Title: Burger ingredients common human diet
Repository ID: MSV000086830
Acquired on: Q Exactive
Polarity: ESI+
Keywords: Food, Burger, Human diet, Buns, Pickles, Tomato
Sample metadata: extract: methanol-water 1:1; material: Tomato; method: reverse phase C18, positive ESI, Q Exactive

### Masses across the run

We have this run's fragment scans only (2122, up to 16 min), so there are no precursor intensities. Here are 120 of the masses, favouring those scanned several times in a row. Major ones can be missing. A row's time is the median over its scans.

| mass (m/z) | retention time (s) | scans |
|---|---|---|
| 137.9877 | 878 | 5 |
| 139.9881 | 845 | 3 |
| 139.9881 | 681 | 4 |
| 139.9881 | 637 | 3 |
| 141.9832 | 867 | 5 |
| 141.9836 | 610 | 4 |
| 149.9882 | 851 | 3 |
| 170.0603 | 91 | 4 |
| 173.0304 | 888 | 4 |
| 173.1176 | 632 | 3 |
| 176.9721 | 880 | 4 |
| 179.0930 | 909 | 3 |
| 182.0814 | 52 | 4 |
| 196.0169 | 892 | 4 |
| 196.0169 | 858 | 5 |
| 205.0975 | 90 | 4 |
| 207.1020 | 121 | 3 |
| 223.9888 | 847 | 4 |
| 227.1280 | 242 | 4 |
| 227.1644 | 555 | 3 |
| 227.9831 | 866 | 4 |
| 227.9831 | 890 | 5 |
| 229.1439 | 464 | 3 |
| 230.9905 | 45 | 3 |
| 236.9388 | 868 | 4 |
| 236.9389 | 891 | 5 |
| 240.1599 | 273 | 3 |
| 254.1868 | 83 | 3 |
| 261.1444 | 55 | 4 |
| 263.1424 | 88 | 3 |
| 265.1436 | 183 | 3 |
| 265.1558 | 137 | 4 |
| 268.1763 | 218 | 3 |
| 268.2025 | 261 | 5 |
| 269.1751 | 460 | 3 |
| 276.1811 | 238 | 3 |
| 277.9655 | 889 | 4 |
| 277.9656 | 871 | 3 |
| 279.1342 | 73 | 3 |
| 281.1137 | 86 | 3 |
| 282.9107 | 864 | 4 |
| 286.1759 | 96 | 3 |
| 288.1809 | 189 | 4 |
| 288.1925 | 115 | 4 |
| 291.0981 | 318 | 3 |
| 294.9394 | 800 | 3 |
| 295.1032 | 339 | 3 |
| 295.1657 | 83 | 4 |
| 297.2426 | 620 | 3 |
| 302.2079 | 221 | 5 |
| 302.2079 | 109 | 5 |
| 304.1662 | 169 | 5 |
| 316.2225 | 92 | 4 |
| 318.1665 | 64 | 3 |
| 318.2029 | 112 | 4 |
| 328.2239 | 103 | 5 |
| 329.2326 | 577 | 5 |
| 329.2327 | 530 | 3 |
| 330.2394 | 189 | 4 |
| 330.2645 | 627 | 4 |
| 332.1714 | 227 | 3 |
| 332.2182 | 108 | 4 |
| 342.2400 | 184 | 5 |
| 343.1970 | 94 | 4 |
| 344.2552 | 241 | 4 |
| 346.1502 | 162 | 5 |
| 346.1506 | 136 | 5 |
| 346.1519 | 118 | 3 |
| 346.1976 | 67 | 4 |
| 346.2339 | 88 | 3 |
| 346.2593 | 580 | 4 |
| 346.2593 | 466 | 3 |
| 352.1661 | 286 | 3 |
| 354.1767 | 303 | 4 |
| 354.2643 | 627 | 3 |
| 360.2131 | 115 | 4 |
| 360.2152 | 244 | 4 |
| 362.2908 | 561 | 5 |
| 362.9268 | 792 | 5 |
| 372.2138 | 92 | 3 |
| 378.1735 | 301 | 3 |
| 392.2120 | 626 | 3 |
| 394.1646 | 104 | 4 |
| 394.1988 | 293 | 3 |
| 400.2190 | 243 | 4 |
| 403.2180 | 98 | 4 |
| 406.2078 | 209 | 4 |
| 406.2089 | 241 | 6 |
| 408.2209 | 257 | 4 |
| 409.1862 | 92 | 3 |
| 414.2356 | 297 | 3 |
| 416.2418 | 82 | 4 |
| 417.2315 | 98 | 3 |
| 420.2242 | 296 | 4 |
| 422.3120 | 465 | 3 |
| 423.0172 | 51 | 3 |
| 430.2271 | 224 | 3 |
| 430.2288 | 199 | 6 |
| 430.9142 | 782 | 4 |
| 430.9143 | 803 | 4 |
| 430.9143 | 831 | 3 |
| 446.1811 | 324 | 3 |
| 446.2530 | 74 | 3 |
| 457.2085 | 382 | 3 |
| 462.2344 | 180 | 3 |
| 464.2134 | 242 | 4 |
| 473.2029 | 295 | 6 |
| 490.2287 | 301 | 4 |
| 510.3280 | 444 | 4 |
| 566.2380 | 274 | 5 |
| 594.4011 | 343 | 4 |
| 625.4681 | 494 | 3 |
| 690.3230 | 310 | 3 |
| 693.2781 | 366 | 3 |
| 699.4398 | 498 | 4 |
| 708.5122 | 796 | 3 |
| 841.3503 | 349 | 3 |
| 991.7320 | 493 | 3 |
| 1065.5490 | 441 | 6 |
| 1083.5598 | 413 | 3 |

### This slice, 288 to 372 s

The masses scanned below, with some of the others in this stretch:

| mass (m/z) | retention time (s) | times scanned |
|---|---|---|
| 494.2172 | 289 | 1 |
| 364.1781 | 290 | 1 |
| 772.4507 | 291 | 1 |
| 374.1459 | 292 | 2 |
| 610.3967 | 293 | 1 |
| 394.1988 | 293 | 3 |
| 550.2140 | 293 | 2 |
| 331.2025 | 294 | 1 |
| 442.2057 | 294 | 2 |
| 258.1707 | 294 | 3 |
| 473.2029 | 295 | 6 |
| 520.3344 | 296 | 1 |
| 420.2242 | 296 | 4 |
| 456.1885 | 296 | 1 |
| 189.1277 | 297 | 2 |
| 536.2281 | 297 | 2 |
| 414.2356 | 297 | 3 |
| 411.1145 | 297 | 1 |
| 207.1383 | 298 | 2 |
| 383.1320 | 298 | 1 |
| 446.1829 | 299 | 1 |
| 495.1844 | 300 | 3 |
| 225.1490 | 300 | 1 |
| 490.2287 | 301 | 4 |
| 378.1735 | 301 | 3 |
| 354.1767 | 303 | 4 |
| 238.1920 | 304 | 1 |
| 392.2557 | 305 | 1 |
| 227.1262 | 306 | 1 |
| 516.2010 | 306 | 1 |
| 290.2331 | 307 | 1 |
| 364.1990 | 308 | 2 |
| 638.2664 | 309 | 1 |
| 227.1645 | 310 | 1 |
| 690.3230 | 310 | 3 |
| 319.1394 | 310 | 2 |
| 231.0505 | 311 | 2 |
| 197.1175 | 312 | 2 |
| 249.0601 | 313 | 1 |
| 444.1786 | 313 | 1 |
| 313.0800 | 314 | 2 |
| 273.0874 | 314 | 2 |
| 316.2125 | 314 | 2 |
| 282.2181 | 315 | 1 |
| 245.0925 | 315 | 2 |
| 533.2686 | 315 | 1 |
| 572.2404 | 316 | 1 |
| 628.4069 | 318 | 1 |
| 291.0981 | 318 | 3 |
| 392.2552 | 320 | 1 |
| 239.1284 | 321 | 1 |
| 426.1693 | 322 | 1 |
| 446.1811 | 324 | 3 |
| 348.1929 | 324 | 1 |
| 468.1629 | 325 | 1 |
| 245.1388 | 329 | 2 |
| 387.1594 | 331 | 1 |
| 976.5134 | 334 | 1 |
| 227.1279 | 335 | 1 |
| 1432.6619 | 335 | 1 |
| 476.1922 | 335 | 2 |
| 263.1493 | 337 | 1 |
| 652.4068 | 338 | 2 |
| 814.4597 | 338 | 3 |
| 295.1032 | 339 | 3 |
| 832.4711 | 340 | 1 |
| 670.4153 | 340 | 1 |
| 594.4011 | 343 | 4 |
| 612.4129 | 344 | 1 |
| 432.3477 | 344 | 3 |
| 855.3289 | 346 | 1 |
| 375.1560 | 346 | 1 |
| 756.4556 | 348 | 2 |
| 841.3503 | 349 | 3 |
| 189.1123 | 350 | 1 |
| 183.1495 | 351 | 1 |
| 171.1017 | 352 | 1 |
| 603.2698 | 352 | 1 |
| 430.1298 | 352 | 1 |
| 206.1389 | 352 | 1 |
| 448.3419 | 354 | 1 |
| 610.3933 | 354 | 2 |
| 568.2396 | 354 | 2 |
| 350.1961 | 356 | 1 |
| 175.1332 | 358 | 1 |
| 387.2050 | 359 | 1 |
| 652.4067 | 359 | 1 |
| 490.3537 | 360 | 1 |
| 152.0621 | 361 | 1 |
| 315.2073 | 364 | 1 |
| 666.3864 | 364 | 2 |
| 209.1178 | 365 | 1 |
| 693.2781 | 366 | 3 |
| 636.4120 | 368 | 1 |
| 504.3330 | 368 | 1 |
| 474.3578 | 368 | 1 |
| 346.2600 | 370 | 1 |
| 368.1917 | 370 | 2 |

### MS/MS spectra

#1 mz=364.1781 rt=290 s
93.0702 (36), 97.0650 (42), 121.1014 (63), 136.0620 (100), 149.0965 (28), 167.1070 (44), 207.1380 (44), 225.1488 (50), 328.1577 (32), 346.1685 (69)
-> Mass differences fit H2O to 346.1685, 2 H2O to 328.1577. Small ions: 149.0965 C10H13O+, 136.0620 C5H6N5+, 121.1014 C9H13+, 97.0650 C6H9O+, 93.0702 C7H9+. Often a marker: 136.0620 (protonated adenine); isomers are possible.

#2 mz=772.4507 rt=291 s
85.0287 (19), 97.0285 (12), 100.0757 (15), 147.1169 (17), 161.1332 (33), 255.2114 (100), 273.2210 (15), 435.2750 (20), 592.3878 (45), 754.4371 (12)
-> Mass differences fit C6H12O6 to 592.3878. Small ions: 161.1332 C12H17+, 147.1169 C11H15+, 100.0757 C5H10NO+, 97.0285 C5H5O2+, 85.0287 C4H5O2+.

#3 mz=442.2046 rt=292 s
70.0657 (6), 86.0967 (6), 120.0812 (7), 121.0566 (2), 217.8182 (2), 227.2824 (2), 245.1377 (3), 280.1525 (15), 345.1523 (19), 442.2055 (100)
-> C19H33NNaO9+; most likely C19H33NO9 as [M+Na]+. No structure assigned. A better scan would help confirm this. Confidence 0.85.
Fragment ions: 70.0657 C4H8N+ | 86.0967 C5H12N+ | 120.0812 C8H10N+ | 280.1525 C13H23NNaO4+ | 345.1523 C14H26NaO8+ loss of C5H7NO | 442.2055 C19H33NNaO9+ precursor

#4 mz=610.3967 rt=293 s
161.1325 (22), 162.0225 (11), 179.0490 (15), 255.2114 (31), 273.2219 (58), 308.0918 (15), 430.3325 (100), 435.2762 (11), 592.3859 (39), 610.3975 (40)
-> C33H56NO9+; most likely C33H55NO9 as [M+H]+. No structure assigned. Confidence 0.84.
Fragment ions: 161.1325 C12H17+ | 179.0490 C13H7O+ | 255.2114 C19H27+ | 273.2219 C19H29O+ | 308.0918 C18H14NO4+ | 430.3325 C27H44NO3+ | 435.2762 C25H39O6+ | 592.3859 C33H54NO8+ loss of H2O | 610.3975 C33H56NO9+ precursor
Structure candidates for C33H55NO9 [M+H]+, most likely first: CC1C2C(CC3C4CCC5CC(OC6OC(CO)C(O)C(O)C6O)CCC5(C)C4CCC32C)OC12NCC(CO)CC2O (in silico): 5% | CC1C2C(CC3C4CCC5CC(O)CCC5(C)C4CCC32C)OC12NCC(CO)CC2OC1OC(CO)C(O)C(O)C1O (in silico): 5% | something else: 90%

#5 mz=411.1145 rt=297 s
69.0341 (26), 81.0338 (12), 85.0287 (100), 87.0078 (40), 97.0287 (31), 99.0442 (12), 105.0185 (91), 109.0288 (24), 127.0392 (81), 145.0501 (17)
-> Ion formula probably C15H23O13+. Confidence 0.80.
Fragment ions: 69.0341 C4H5O+ | 81.0338 C5H5O+ | 85.0287 C4H5O2+ | 87.0078 C3H3O3+ | 97.0287 C5H5O2+ | 99.0442 C5H7O2+ | 105.0185 C3H5O4+ | 109.0288 C6H5O2+ | 127.0392 C6H7O3+ | 145.0501 C6H9O4+
Structure candidates for C15H24O14 [M+H-H2O]+, most likely first: O=C(O)CC(=O)OCC1OC(OC2C(CO)OC(O)C(O)C2O)C(O)C(O)C1O (in silico): 11% | O=C(O)CC(=O)OCC1OC(OCC2OC(O)C(O)C(O)C2O)C(O)C(O)C1O (in silico): 6% | something else: 83%

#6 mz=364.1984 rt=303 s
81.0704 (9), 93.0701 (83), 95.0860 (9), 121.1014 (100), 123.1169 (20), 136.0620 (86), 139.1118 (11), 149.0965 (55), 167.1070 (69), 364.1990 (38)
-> [M+NH4]+ of C16H26O8; a weak lead is CC(=CCO)CCC=C(C)C(=O)OC1OC(CO)C(O)C(O)C1O or something close to it. Confidence 0.55.
Fragment ions: 81.0704 C6H9+ | 93.0701 C7H9+ | 95.0860 C7H11+ | 121.1014 C9H13+ | 123.1169 C9H15+ | 139.1118 C9H15O+ | 149.0965 C10H13O+ | 167.1070 C10H15O2+ | 364.1990 C16H30NO8+ precursor

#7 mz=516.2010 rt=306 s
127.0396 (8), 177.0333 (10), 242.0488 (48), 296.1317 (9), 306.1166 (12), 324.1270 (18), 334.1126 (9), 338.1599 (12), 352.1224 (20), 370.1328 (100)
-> Small ions: 127.0396 C6H7O3+.

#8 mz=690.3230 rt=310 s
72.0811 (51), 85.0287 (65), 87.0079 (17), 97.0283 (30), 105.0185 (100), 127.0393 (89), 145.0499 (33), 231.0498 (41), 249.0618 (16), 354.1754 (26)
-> Small ions: 145.0499 C6H9O4+, 127.0393 C6H7O3+, 105.0185 C3H5O4+, 97.0283 C5H5O2+, 87.0079 C3H3O3+, 85.0287 C4H5O2+, 72.0811 C4H10N+.

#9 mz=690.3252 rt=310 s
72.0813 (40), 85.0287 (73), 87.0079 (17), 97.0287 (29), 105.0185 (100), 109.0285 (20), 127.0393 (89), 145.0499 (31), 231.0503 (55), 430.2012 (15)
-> Small ions: 145.0499 C6H9O4+, 127.0393 C6H7O3+, 109.0285 C6H5O2+, 105.0185 C3H5O4+, 97.0287 C5H5O2+, 87.0079 C3H3O3+, 85.0287 C4H5O2+, 72.0813 C4H10N+.

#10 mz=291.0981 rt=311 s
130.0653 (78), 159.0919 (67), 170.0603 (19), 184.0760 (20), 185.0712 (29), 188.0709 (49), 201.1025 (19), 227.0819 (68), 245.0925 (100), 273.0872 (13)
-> [M+H]+ of C14H14N2O5; best candidate, uncertain: Malonyltryptophan, O=C(O)CC(=O)NC(Cc1c[nH]c2ccccc12)C(=O)O. Confidence 0.68.
Fragment ions: 130.0653 C9H8N+ | 159.0919 C10H11N2+ | 170.0603 C11H8NO+ | 184.0760 C12H10NO+ | 185.0712 C11H9N2O+ | 188.0709 C11H10NO2+ | 201.1025 C12H13N2O+ loss of C2H2O4 | 227.0819 C13H11N2O2+ loss of CH2O2 + H2O | 245.0925 C13H13N2O3+ loss of CH2O2 | 273.0872 C14H13N2O4+ loss of H2O
Structure candidates for C14H14N2O5 [M+H]+, most likely first: Malonyltryptophan, O=C(O)CC(=O)NC(Cc1c[nH]c2ccccc12)C(=O)O: 68% | something else: 32%

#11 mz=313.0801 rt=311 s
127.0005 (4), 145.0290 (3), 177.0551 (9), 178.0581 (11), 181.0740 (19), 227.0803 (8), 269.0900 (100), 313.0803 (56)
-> Elutes with scan 10, and together they fit one molecule, C14H14N2O5, as [M+H]+ there and [M+Na]+ here. [M+Na]+ of C14H14N2O5; best candidate, uncertain: Malonyltryptophan, O=C(O)CC(=O)NC(Cc1c[nH]c2ccccc12)C(=O)O. Confidence 0.56.
Fragment ions: 177.0551 C10H9O3+ | 181.0740 C10H10N2Na+ | 227.0803 C11H12N2NaO2+ loss of C3H2O3 | 269.0900 C13H14N2NaO3+ loss of CO2 | 313.0803 C14H14N2NaO5+ precursor
Structure candidates for C14H14N2O5 [M+Na]+, most likely first: Malonyltryptophan, O=C(O)CC(=O)NC(Cc1c[nH]c2ccccc12)C(=O)O: 56% | something else: 44%

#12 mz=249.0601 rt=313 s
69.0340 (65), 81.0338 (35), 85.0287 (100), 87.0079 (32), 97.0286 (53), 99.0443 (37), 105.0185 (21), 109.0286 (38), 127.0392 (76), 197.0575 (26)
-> [M+H-H2O]+ of C9H14O9; a weak lead is O=C(O)CC(=O)OCC1OC(O)C(O)C(O)C1O or something close to it. Confidence 0.52.
Fragment ions: 69.0340 C4H5O+ | 81.0338 C5H5O+ | 85.0287 C4H5O2+ | 87.0079 C3H3O3+ | 97.0286 C5H5O2+ | 99.0443 C5H7O2+ | 105.0185 C3H5O4+ | 109.0286 C6H5O2+ | 127.0392 C6H7O3+

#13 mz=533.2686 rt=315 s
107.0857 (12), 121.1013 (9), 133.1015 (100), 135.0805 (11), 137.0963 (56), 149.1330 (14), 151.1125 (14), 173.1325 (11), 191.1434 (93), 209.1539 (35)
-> Formula candidates: C28H41N2O6S+, score 0.71. Under C28H41N2O6S+: fragments: 209.1539 C13H21O2+, 191.1434 C13H19O+, 173.1325 C13H17+, 151.1125 C10H15O+, 149.1330 C11H17+, 137.0963 C9H13O+, 135.0805 C9H11O+, 133.1015 C10H13+, 121.1013 C9H13+, 107.0857 C8H11+.

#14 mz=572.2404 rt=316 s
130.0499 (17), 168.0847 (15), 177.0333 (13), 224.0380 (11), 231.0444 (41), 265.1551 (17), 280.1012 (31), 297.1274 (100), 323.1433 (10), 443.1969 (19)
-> Mass differences fit C5H7NO3 to 443.1969. Small ions: 130.0499 C5H8NO3+.

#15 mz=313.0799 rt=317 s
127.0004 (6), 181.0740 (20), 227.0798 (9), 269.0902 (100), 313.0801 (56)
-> Elutes with scan 10, and together they fit one molecule, C14H14N2O5, as [M+H]+ there and [M+Na]+ here. [M+Na]+ of C14H14N2O5; best candidate, uncertain: Malonyltryptophan, O=C(O)CC(=O)NC(Cc1c[nH]c2ccccc12)C(=O)O. Confidence 0.62.
Fragment ions: 127.0004 C3H4NaO4+ | 181.0740 C10H10N2Na+ | 227.0798 C11H12N2NaO2+ loss of C3H2O3 | 269.0902 C13H14N2NaO3+ loss of CO2 | 313.0801 C14H14N2NaO5+ precursor
Structure candidates for C14H14N2O5 [M+Na]+, most likely first: Malonyltryptophan, O=C(O)CC(=O)NC(Cc1c[nH]c2ccccc12)C(=O)O: 62% | something else: 38%

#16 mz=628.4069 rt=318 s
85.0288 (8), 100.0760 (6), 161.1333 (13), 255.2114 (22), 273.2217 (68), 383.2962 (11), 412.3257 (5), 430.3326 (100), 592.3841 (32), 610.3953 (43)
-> Mass differences fit H2O to 610.3953. Small ions: 161.1333 C12H17+, 100.0760 C5H10NO+, 85.0288 C4H5O2+.

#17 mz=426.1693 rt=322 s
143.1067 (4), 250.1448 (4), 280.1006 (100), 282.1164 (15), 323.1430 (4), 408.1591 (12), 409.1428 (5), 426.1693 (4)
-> Ion formula probably C19H28N3O6S+. Confidence 0.58.
Fragment ions: 250.1448 C14H20NO3+ | 280.1006 C14H18NO3S+ | 282.1164 C14H20NO3S+ | 323.1430 C16H23N2O3S+ | 408.1591 C19H26N3O5S+ loss of H2O | 409.1428 C19H25N2O6S+ loss of NH3 | 426.1693 C19H28N3O6S+ precursor
Structure candidates for C19H27N3O6S [M+H]+, most likely first: NC(CCC(=O)NC(CSCCCc1ccccc1)C(=O)NCC(=O)O)C(=O)O: 18% | something else: 82%

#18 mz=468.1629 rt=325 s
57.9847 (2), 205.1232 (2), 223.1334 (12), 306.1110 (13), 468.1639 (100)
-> Ion formula probably C23H27NNaO8+. Confidence 0.72.
Fragment ions: 205.1232 C13H17O2+ | 223.1334 C13H19O3+ | 306.1110 C17H17NNaO3+ | 468.1639 C23H27NNaO8+ precursor
Structure candidates for C23H27NO8 [M+Na]+, most likely first: O=C(c1ccc(-c2ccc(OC3OC(CO)C(O)C(O)C3O)cc2)cc1)N1CCOCC1: 12% | O=C(C=Cc1ccc(O)cc1)NCCc1ccc(OC2OC(CO)C(O)C(O)C2O)cc1: 5% | O=C(C=Cc1ccc(OC2OC(CO)C(O)C(O)C2O)cc1)NCCc1ccc(O)cc1: 4% | something else: 79%

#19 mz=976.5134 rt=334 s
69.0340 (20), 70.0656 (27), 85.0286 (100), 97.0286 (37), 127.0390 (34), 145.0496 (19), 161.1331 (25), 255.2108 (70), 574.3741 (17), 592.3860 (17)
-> C47H78NO20+; most likely C47H77NO20 as [M+H]+. No structure assigned. Confidence 0.86.
Fragment ions: 69.0340 C4H5O+ | 70.0656 C4H8N+ | 85.0286 C4H5O2+ | 97.0286 C5H5O2+ | 127.0390 C6H7O3+ | 145.0496 C6H9O4+ | 161.1331 C12H17+ | 255.2108 C19H27+ | 574.3741 C33H52NO7+ | 592.3860 C33H54NO8+

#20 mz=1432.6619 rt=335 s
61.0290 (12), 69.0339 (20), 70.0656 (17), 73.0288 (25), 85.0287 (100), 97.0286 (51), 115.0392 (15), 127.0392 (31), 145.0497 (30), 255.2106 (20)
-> Small ions: 145.0497 C6H9O4+, 127.0392 C6H7O3+, 115.0392 C5H7O3+, 97.0286 C5H5O2+, 85.0287 C4H5O2+, 73.0288 C3H5O2+, 70.0656 C4H8N+, 69.0339 C4H5O+, 61.0290 C2H5O2+. Often a marker: 70.0656 (proline immonium); isomers are possible.

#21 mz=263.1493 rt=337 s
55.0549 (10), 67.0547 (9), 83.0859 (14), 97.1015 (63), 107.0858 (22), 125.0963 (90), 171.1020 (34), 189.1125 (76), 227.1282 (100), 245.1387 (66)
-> Likely the lipid MG 9:1;O2 (C12H22O6, [M+H]+). Confidence 0.76.
Fragment ions: 55.0549 C4H7+ | 67.0547 C5H7+ | 83.0859 C6H11+ | 97.1015 C7H13+ | 107.0858 C8H11+ | 125.0963 C8H13O+ | 171.1020 C9H15O3+ loss of C3H8O3 | 189.1125 C9H17O4+ loss of C3H6O2 | 227.1282 C12H19O4+ loss of 2 H2O | 245.1387 C12H21O5+ loss of H2O

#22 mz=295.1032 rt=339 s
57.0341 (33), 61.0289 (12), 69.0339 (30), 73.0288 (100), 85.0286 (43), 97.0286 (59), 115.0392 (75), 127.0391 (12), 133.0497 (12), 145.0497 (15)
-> Ion formula C11H19O9+; adduct and structure open. Confidence 1.00.
Fragment ions: 57.0341 C3H5O+ | 61.0289 C2H5O2+ | 69.0339 C4H5O+ | 73.0288 C3H5O2+ | 85.0286 C4H5O2+ | 97.0286 C5H5O2+ | 115.0392 C5H7O3+ | 127.0391 C6H7O3+ | 133.0497 C5H9O4+ | 145.0497 C6H9O4+

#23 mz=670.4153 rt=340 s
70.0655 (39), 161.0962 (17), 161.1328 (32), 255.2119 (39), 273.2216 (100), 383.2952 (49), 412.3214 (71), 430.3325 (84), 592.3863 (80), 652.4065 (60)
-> C35H60NO11+; most likely C35H59NO11 as [M+H]+. No structure assigned. Confidence 0.94. Class: Steroids and steroid derivatives.
Fragment ions: 70.0655 C4H8N+ | 161.0962 C11H13O+ | 161.1328 C12H17+ | 255.2119 C19H27+ | 273.2216 C19H29O+ | 383.2952 C26H39O2+ | 412.3214 C27H42NO2+ | 430.3325 C27H44NO3+ | 592.3863 C33H54NO8+ loss of C2H6O3 | 652.4065 C35H58NO10+ loss of H2O

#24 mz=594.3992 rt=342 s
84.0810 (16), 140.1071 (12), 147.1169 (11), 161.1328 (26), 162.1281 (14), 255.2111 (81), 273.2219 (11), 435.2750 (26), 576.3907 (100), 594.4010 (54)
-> C33H56NO8+; most likely C33H55NO8 as [M+H]+. No structure assigned. Confidence 0.97.
Fragment ions: 84.0810 C5H10N+ | 140.1071 C8H14NO+ | 147.1169 C11H15+ | 161.1328 C12H17+ | 162.1281 C11H16N+ | 255.2111 C19H27+ | 273.2219 C19H29O+ | 435.2750 C25H39O6+ | 576.3907 C33H54NO7+ loss of H2O | 594.4010 C33H56NO8+ precursor
Structure candidates for C33H55NO8 [M+H]+, most likely first: CC1CNC2(OC3CC4C5CCC6CC(OC7OC(CO)C(O)C(O)C7O)CCC6(C)C5CCC4(C)C3C2C)C(O)C1 (in silico): 12% | something else: 88%

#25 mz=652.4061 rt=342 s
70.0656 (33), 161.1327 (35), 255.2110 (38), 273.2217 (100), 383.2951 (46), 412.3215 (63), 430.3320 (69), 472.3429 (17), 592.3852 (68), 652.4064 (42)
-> Elutes with scan 23, and together they fit one molecule, C35H59NO11, as [M+H]+ there and [M+H-H2O]+ here. So this ion is probably C35H58NO10+.
Fragment ions: 70.0656 C4H8N+ | 161.1327 C12H17+ | 255.2110 C19H27+ | 273.2217 C19H29O+ | 383.2951 C26H39O2+ | 412.3215 C27H42NO2+ | 430.3320 C27H44NO3+ | 472.3429 C29H46NO4+ | 592.3852 C33H54NO8+ loss of C2H4O2 | 652.4064 C35H58NO10+ precursor
Structure candidates for C35H57NO10 [M+H]+, most likely first: CC(=O)OC1CC(CO)CNC12OC1CC3C4CCC5CC(OC6OC(CO)C(O)C(O)C6O)CCC5(C)C4CCC3(C)C1C2C (in silico): 11% | something else: 89%

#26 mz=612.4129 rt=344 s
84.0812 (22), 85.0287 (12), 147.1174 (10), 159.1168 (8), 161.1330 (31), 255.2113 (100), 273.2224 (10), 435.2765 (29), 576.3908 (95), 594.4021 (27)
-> C33H58NO9+; most likely C33H57NO9 as [M+H]+. No structure assigned. Confidence 0.83.
Fragment ions: 84.0812 C5H10N+ | 85.0287 C4H5O2+ | 147.1174 C11H15+ | 159.1168 C12H15+ | 161.1330 C12H17+ | 255.2113 C19H27+ | 273.2224 C19H29O+ | 435.2765 C25H39O6+ | 576.3908 C33H54NO7+ loss of 2 H2O | 594.4021 C33H56NO8+ loss of H2O

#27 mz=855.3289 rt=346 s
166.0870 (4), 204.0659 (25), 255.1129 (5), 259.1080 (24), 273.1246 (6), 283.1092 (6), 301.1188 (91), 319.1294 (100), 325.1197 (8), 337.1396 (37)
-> Ion formula probably C41H51N4O16+. Confidence 0.77.
Fragment ions: 204.0659 C11H10NO3+ | 255.1129 C15H15N2O2+ | 259.1080 C14H15N2O3+ | 273.1246 C15H17N2O3+ | 283.1092 C16H15N2O3+ | 301.1188 C16H17N2O4+ | 319.1294 C16H19N2O5+ | 325.1197 C18H17N2O4+ | 337.1396 C16H21N2O6+

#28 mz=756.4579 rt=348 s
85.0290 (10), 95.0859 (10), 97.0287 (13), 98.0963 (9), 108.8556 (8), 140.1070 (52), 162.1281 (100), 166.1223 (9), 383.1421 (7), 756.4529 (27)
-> Small ions: 162.1281 C11H16N+, 140.1070 C8H14NO+, 98.0963 C6H12N+, 97.0287 C5H5O2+, 95.0859 C7H11+, 85.0290 C4H5O2+. Formula candidates: C41H68NNaO8P+, score 0.09.

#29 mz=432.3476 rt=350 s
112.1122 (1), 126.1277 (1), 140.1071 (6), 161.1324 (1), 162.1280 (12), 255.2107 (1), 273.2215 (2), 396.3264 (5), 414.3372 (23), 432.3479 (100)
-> C27H46NO3+; most likely C27H45NO3 as [M+H]+. No structure assigned. Confidence 0.96. Class: Steroids and steroid derivatives.
Fragment ions: 112.1122 C7H14N+ | 126.1277 C8H16N+ | 140.1071 C8H14NO+ | 161.1324 C12H17+ | 162.1280 C11H16N+ | 273.2215 C19H29O+ | 396.3264 C27H42NO+ loss of 2 H2O | 414.3372 C27H44NO2+ loss of H2O | 432.3479 C27H46NO3+ precursor

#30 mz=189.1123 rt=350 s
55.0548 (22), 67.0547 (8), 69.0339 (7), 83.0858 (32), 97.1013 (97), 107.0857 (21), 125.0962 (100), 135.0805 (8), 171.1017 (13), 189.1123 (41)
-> Azelaic acid, C9H16O4, [M+H]+, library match (level 2). SMILES O=C(O)CCCCCCCC(=O)O Shorthand FA 9:1;O2.
Fragment ions: 55.0548 C4H7+ | 67.0547 C5H7+ | 69.0339 C4H5O+ | 83.0858 C6H11+ | 97.1013 C7H13+ loss of C2H4O4 | 107.0857 C8H11+ | 125.0962 C8H13O+ loss of CH2O2 + H2O | 135.0805 C9H11O+ loss of 3 H2O | 171.1017 C9H15O3+ loss of H2O | 189.1123 C9H17O4+ precursor

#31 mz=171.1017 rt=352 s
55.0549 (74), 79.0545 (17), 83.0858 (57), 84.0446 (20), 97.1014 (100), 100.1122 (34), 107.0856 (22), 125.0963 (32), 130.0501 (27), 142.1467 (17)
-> Elutes with scan 30, and the two masses fit one molecule, C9H16O4, as [M+H]+ there and [M+H-H2O]+ here. That would make the ion C9H15O3+.
Fragment ions: 55.0549 C4H7+ | 79.0545 C6H7+ loss of C3H8O3 | 83.0858 C6H11+ loss of C3H4O3 | 97.1014 C7H13+ loss of C2H2O3 | 107.0856 C8H11+ loss of CH2O2 + H2O | 125.0963 C8H13O+ loss of CH2O2

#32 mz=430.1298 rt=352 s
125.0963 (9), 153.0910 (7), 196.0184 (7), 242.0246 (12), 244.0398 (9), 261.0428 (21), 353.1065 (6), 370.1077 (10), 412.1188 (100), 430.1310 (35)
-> Formula only (level 4): ion C25H20NO6+; adduct uncertain.
Fragment ions: 370.1077 C23H16NO4+ loss of C2H4O2 | 412.1188 C25H18NO5+ loss of H2O | 430.1310 C25H20NO6+ precursor

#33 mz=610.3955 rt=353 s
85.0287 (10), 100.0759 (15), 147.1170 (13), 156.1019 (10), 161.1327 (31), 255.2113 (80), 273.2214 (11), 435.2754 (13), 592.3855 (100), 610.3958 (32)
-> C33H56NO9+; most likely C33H55NO9 as [M+H]+. No structure assigned. Confidence 0.99.
Fragment ions: 85.0287 C4H5O2+ | 100.0759 C5H10NO+ | 147.1170 C11H15+ | 156.1019 C8H14NO2+ | 161.1327 C12H17+ | 255.2113 C19H27+ | 273.2214 C19H29O+ | 435.2754 C25H39O6+ | 592.3855 C33H54NO8+ loss of H2O | 610.3958 C33H56NO9+ precursor
Structure candidates for C33H55NO9 [M+H]+, most likely first: CC1C2C(CC3C4CCC5CC(OC6OC(CO)C(O)C(O)C6O)CCC5(C)C4CCC32C)OC12NCC(CO)CC2O (in silico): 14% | something else: 86%

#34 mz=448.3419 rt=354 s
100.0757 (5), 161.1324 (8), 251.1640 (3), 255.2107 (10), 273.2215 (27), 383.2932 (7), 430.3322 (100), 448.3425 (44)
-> Ion formula C27H46NO4+; adduct and structure open. Confidence 1.00.
Fragment ions: 100.0757 C5H10NO+ | 161.1324 C12H17+ | 255.2107 C19H27+ | 273.2215 C19H29O+ | 430.3322 C27H44NO3+ loss of H2O | 448.3425 C27H46NO4+ precursor

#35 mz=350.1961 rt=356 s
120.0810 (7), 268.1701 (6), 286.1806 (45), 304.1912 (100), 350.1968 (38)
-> C19H28NO5+; most likely C19H27NO5 as [M+H]+. No structure assigned. Confidence 0.92.
Fragment ions: 120.0810 C8H10N+ | 268.1701 C18H22NO+ | 286.1806 C18H24NO2+ loss of CH2O2 + H2O | 304.1912 C18H26NO3+ loss of CH2O2 | 350.1968 C19H28NO5+ precursor

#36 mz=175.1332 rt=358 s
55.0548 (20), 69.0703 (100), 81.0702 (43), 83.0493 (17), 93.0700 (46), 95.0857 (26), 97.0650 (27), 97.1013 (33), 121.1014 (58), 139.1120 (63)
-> C9H19O3+; most likely C9H18O3 as [M+H]+. No structure assigned. Confidence 0.98.
Fragment ions: 55.0548 C4H7+ | 69.0703 C5H9+ | 81.0702 C6H9+ | 83.0493 C5H7O+ | 93.0700 C7H9+ | 95.0857 C7H11+ | 97.0650 C6H9O+ | 97.1013 C7H13+ loss of C2H6O3 | 121.1014 C9H13+ loss of 3 H2O | 139.1120 C9H15O+ loss of 2 H2O
Structure candidates for C9H18O3 [M+H]+, most likely first: 9-Hydroxynonanoic acid, O=C(O)CCCCCCCCO: 11% | Nonanoic acid, 3-hydroxy-, (S)-, CCCCCCC(O)CC(=O)O: 4% | something else: 85%

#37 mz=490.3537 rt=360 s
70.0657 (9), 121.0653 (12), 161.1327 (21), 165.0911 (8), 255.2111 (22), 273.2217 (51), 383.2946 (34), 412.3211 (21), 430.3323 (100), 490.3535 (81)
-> Ion formula C29H48NO5+; adduct and structure open. Confidence 0.99.
Fragment ions: 70.0657 C4H8N+ | 121.0653 C8H9O+ | 161.1327 C12H17+ | 165.0911 C10H13O2+ | 255.2111 C19H27+ | 273.2217 C19H29O+ | 383.2946 C26H39O2+ | 412.3211 C27H42NO2+ loss of C2H6O3 | 430.3323 C27H44NO3+ loss of C2H4O2 | 490.3535 C29H48NO5+ precursor

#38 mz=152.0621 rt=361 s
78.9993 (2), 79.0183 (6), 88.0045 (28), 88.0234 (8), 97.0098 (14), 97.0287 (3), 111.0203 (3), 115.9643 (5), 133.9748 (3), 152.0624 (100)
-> No annotation.

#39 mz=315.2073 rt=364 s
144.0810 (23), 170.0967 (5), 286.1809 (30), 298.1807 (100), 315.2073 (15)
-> C19H27N2O2+; most likely C19H26N2O2 as [M+H]+. No structure assigned. Confidence 0.82.
Fragment ions: 144.0810 C10H10N+ | 170.0967 C12H12N+ | 286.1809 C18H24NO2+ loss of CH3N | 298.1807 C19H24NO2+ loss of NH3 | 315.2073 C19H27N2O2+ precursor
Structure candidates for C19H26N2O2 [M+H]+, most likely first: O=C(O)CCCCCCCC1NCCc2c1[nH]c1ccccc21 (in silico): 17% | something else: 83%

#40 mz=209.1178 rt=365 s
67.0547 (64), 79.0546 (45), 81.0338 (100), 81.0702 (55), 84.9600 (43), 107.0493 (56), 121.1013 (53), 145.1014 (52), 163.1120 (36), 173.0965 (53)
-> Ion formula C12H17O3+; adduct and structure open. Confidence 1.00.
Fragment ions: 67.0547 C5H7+ | 79.0546 C6H7+ | 81.0338 C5H5O+ | 81.0702 C6H9+ | 107.0493 C7H7O+ | 121.1013 C9H13+ loss of C3H4O3 | 145.1014 C11H13+ loss of CH2O2 + H2O | 163.1120 C11H15O+ loss of CH2O2 | 173.0965 C12H13O+ loss of 2 H2O

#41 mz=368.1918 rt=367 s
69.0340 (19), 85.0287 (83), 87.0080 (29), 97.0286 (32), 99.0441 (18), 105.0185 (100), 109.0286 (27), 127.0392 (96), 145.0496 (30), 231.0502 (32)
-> C15H30NO9+; most likely C15H26O9 as [M+NH4]+. No structure assigned. Confidence 1.00.
Fragment ions: 69.0340 C4H5O+ | 85.0287 C4H5O2+ | 87.0080 C3H3O3+ | 97.0286 C5H5O2+ | 99.0441 C5H7O2+ | 105.0185 C3H5O4+ | 109.0286 C6H5O2+ | 127.0392 C6H7O3+ | 145.0496 C6H9O4+
Structure candidates for C15H26O9 [M+NH4]+, most likely first: CCCCCCOC1OC(COC(=O)CC(=O)O)C(O)C(O)C1O (in silico): 18% | something else: 82%

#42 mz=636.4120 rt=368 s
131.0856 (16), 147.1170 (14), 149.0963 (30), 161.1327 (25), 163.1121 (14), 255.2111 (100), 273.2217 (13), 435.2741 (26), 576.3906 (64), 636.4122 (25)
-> C35H58NO9+; most likely C35H57NO9 as [M+H]+. No structure assigned. Confidence 0.93.
Fragment ions: 131.0856 C10H11+ | 147.1170 C11H15+ | 149.0963 C10H13O+ | 161.1327 C12H17+ | 163.1121 C11H15O+ | 255.2111 C19H27+ | 273.2217 C19H29O+ | 435.2741 C25H39O6+ | 576.3906 C33H54NO7+ loss of C2H4O2 | 636.4122 C35H58NO9+ precursor
Structure candidates for C35H57NO9 [M+H]+, most likely first: CC(=O)OC1CC(C)CNC12OC1CC3C4CCC5CC(OC6OC(CO)C(O)C(O)C6O)CCC5(C)C4CCC3(C)C1C2C (in silico): 18% | something else: 82%

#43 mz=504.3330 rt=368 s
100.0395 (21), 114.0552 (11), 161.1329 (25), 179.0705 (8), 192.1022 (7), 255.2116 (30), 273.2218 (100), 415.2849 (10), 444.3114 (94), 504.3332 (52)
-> Ion formula C29H46NO6+; adduct and structure open. Confidence 1.00. Class: Steroids and steroid derivatives.
Fragment ions: 100.0395 C4H6NO2+ | 114.0552 C5H8NO2+ | 161.1329 C12H17+ | 179.0705 C10H11O3+ | 192.1022 C11H14NO2+ | 255.2116 C19H27+ | 273.2218 C19H29O+ | 415.2849 C26H39O4+ loss of C3H7NO2 | 444.3114 C27H42NO4+ loss of C2H4O2 | 504.3332 C29H46NO6+ precursor

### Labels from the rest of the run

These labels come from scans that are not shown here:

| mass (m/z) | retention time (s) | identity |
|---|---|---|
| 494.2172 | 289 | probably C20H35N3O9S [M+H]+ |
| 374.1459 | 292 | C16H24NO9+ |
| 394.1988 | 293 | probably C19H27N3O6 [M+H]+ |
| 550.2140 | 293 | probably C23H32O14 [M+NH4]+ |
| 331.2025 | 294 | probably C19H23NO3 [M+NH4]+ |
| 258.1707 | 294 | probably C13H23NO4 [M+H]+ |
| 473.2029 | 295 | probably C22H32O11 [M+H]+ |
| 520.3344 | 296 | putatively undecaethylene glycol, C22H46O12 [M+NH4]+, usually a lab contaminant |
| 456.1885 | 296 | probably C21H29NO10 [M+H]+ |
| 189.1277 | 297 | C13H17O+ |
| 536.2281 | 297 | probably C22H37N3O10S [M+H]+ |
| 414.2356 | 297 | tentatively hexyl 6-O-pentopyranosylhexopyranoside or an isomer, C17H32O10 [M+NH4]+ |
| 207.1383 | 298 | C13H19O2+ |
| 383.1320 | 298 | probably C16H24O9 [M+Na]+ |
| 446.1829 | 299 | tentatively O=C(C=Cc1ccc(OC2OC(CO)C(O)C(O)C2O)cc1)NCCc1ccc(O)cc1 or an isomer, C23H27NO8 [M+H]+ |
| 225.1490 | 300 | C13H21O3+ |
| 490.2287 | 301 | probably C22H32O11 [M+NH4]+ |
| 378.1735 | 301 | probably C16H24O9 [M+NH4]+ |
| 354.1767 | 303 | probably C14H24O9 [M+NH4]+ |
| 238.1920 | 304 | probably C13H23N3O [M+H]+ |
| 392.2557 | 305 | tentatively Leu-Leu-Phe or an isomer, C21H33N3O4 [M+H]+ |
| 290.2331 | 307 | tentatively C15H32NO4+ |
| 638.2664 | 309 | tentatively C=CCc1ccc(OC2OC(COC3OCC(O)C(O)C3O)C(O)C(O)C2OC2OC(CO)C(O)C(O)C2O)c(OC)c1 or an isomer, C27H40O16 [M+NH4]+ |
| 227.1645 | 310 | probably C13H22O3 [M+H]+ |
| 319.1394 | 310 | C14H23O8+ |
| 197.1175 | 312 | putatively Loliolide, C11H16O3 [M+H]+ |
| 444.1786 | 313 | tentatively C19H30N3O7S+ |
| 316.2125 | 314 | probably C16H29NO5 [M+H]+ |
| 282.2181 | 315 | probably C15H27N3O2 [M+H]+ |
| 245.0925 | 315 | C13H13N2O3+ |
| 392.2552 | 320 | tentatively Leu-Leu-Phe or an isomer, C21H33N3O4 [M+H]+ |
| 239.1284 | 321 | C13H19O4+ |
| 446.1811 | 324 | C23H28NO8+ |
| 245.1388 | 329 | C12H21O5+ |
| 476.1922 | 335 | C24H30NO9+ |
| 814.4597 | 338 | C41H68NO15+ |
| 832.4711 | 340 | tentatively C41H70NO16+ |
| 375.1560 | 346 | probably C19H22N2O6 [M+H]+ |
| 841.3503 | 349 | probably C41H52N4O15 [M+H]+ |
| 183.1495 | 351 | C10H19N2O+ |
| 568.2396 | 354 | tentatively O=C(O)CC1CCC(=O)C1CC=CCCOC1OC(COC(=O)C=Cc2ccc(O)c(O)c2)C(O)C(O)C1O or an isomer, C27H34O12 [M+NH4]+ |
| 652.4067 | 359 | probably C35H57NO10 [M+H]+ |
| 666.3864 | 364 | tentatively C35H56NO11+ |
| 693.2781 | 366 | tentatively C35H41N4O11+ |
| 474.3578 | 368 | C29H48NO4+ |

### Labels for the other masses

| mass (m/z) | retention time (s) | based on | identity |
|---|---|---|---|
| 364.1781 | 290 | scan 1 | unassigned |
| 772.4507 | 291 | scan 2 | unassigned |
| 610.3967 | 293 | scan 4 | probably C33H55NO9 [M+H]+ |
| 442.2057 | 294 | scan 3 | probably C19H33NO9 [M+Na]+ |
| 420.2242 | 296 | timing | probably [M+H]+ of the molecule that gives 442.2057 (C19H33NO9) |
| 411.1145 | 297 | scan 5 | tentatively C15H23O13+ |
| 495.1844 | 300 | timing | probably [M+Na]+ of the molecule that gives 473.2029 (C22H32O11) |
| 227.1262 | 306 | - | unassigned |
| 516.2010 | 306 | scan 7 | unassigned |
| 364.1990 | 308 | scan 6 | tentatively CC(=CCO)CCC=C(C)C(=O)OC1OC(CO)C(O)C(O)C1O or an isomer, C16H26O8 [M+NH4]+ |
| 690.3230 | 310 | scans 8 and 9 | unassigned |
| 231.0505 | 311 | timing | probably [M+H-2H2O]+ of the molecule that gives 249.0601 (tentatively O=C(O)CC(=O)OCC1OC(O)C(O)C(O)C1O or an isomer) |
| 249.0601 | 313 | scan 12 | tentatively O=C(O)CC(=O)OCC1OC(O)C(O)C(O)C1O or an isomer, C9H14O9 [M+H-H2O]+ |
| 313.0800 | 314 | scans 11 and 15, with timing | probably [M+Na]+ of the molecule that gives 291.0981 (tentatively Malonyltryptophan) |
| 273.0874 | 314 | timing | probably [M+H-H2O]+ of the molecule that gives 291.0981 (tentatively Malonyltryptophan) |
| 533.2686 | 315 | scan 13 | unassigned |
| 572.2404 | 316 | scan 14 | unassigned |
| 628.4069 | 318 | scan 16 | unassigned |
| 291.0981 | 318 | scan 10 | tentatively Malonyltryptophan, C14H14N2O5 [M+H]+ |
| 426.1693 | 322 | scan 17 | tentatively C19H28N3O6S+ |
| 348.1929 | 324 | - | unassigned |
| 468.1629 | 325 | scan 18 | tentatively C23H27NNaO8+ |
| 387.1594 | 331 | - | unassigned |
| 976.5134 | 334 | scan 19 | probably C47H77NO20 [M+H]+ |
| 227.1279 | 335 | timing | probably [M+H-2H2O]+ of the molecule that gives 263.1493 (likely MG 9:1;O2) |
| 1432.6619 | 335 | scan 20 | unassigned |
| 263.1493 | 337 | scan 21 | likely MG 9:1;O2, C12H22O6 [M+H]+ |
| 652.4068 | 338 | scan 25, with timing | probably [M+H-H2O]+ of the molecule that gives 670.4153 (C35H59NO11) |
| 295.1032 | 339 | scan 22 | C11H19O9+ |
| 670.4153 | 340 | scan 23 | probably C35H59NO11 [M+H]+ |
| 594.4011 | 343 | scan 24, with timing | probably [M+H-H2O]+ of the molecule that gives 612.4129 (C33H57NO9) |
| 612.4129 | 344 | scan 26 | probably C33H57NO9 [M+H]+ |
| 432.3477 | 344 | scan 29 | probably C27H45NO3 [M+H]+ |
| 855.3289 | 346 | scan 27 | tentatively C41H51N4O16+ |
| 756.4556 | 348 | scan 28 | unassigned |
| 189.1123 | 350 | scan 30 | putatively Azelaic acid, C9H16O4 [M+H]+ |
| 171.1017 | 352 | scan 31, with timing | probably [M+H-H2O]+ of the molecule that gives 189.1123 (putatively Azelaic acid) |
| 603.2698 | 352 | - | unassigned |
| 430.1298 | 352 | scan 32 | C25H20NO6+ |
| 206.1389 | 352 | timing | probably [M+NH4]+ of the molecule that gives 189.1123 (putatively Azelaic acid) |
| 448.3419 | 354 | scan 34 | C27H46NO4+ |
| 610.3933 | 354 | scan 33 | probably C33H55NO9 [M+H]+ |
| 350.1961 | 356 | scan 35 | probably C19H27NO5 [M+H]+ |
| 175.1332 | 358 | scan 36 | probably C9H18O3 [M+H]+ |
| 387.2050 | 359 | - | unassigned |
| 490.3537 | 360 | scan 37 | C29H48NO5+ |
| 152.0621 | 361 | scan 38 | unassigned |
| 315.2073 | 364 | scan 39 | probably C19H26N2O2 [M+H]+ |
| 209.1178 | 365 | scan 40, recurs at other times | C12H17O3+ (perhaps background, or a peak's tail) |
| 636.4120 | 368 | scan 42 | probably C35H57NO9 [M+H]+ |
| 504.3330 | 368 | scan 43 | C29H46NO6+ |
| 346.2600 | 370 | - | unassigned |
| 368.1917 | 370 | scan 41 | probably C15H26O9 [M+NH4]+ |

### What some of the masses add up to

- At 294 s, 2 masses probably come from one molecule, C19H33NO9: 442.2057 [M+Na]+ and 420.2242 [M+H]+.
- At 295 s, 2 masses probably come from one molecule, C22H32O11: 473.2029 [M+H]+ and 495.1844 [M+Na]+.
- At 313 s, 2 masses probably come from one molecule, tentatively O=C(O)CC(=O)OCC1OC(O)C(O)C(O)C1O or an isomer (C9H14O9): 249.0601 [M+H-H2O]+ and 231.0505 [M+H-2H2O]+.
- At 318 s, 3 masses probably come from one molecule, tentatively Malonyltryptophan (C14H14N2O5): 291.0981 [M+H]+, 313.0800 [M+Na]+ and 273.0874 [M+H-H2O]+.
- At 337 s, 2 masses probably come from one molecule, likely MG 9:1;O2 (C12H22O6): 263.1493 [M+H]+ and 227.1279 [M+H-2H2O]+.
- At 340 s, 2 masses probably come from one molecule, C35H59NO11: 670.4153 [M+H]+ and 652.4068 [M+H-H2O]+.
- At 344 s, 2 masses probably come from one molecule, C33H57NO9: 612.4129 [M+H]+ and 594.4011 [M+H-H2O]+.
- At 350 s, 3 masses probably come from one molecule, putatively Azelaic acid (C9H16O4): 189.1123 [M+H]+, 206.1389 [M+NH4]+ and 171.1017 [M+H-H2O]+.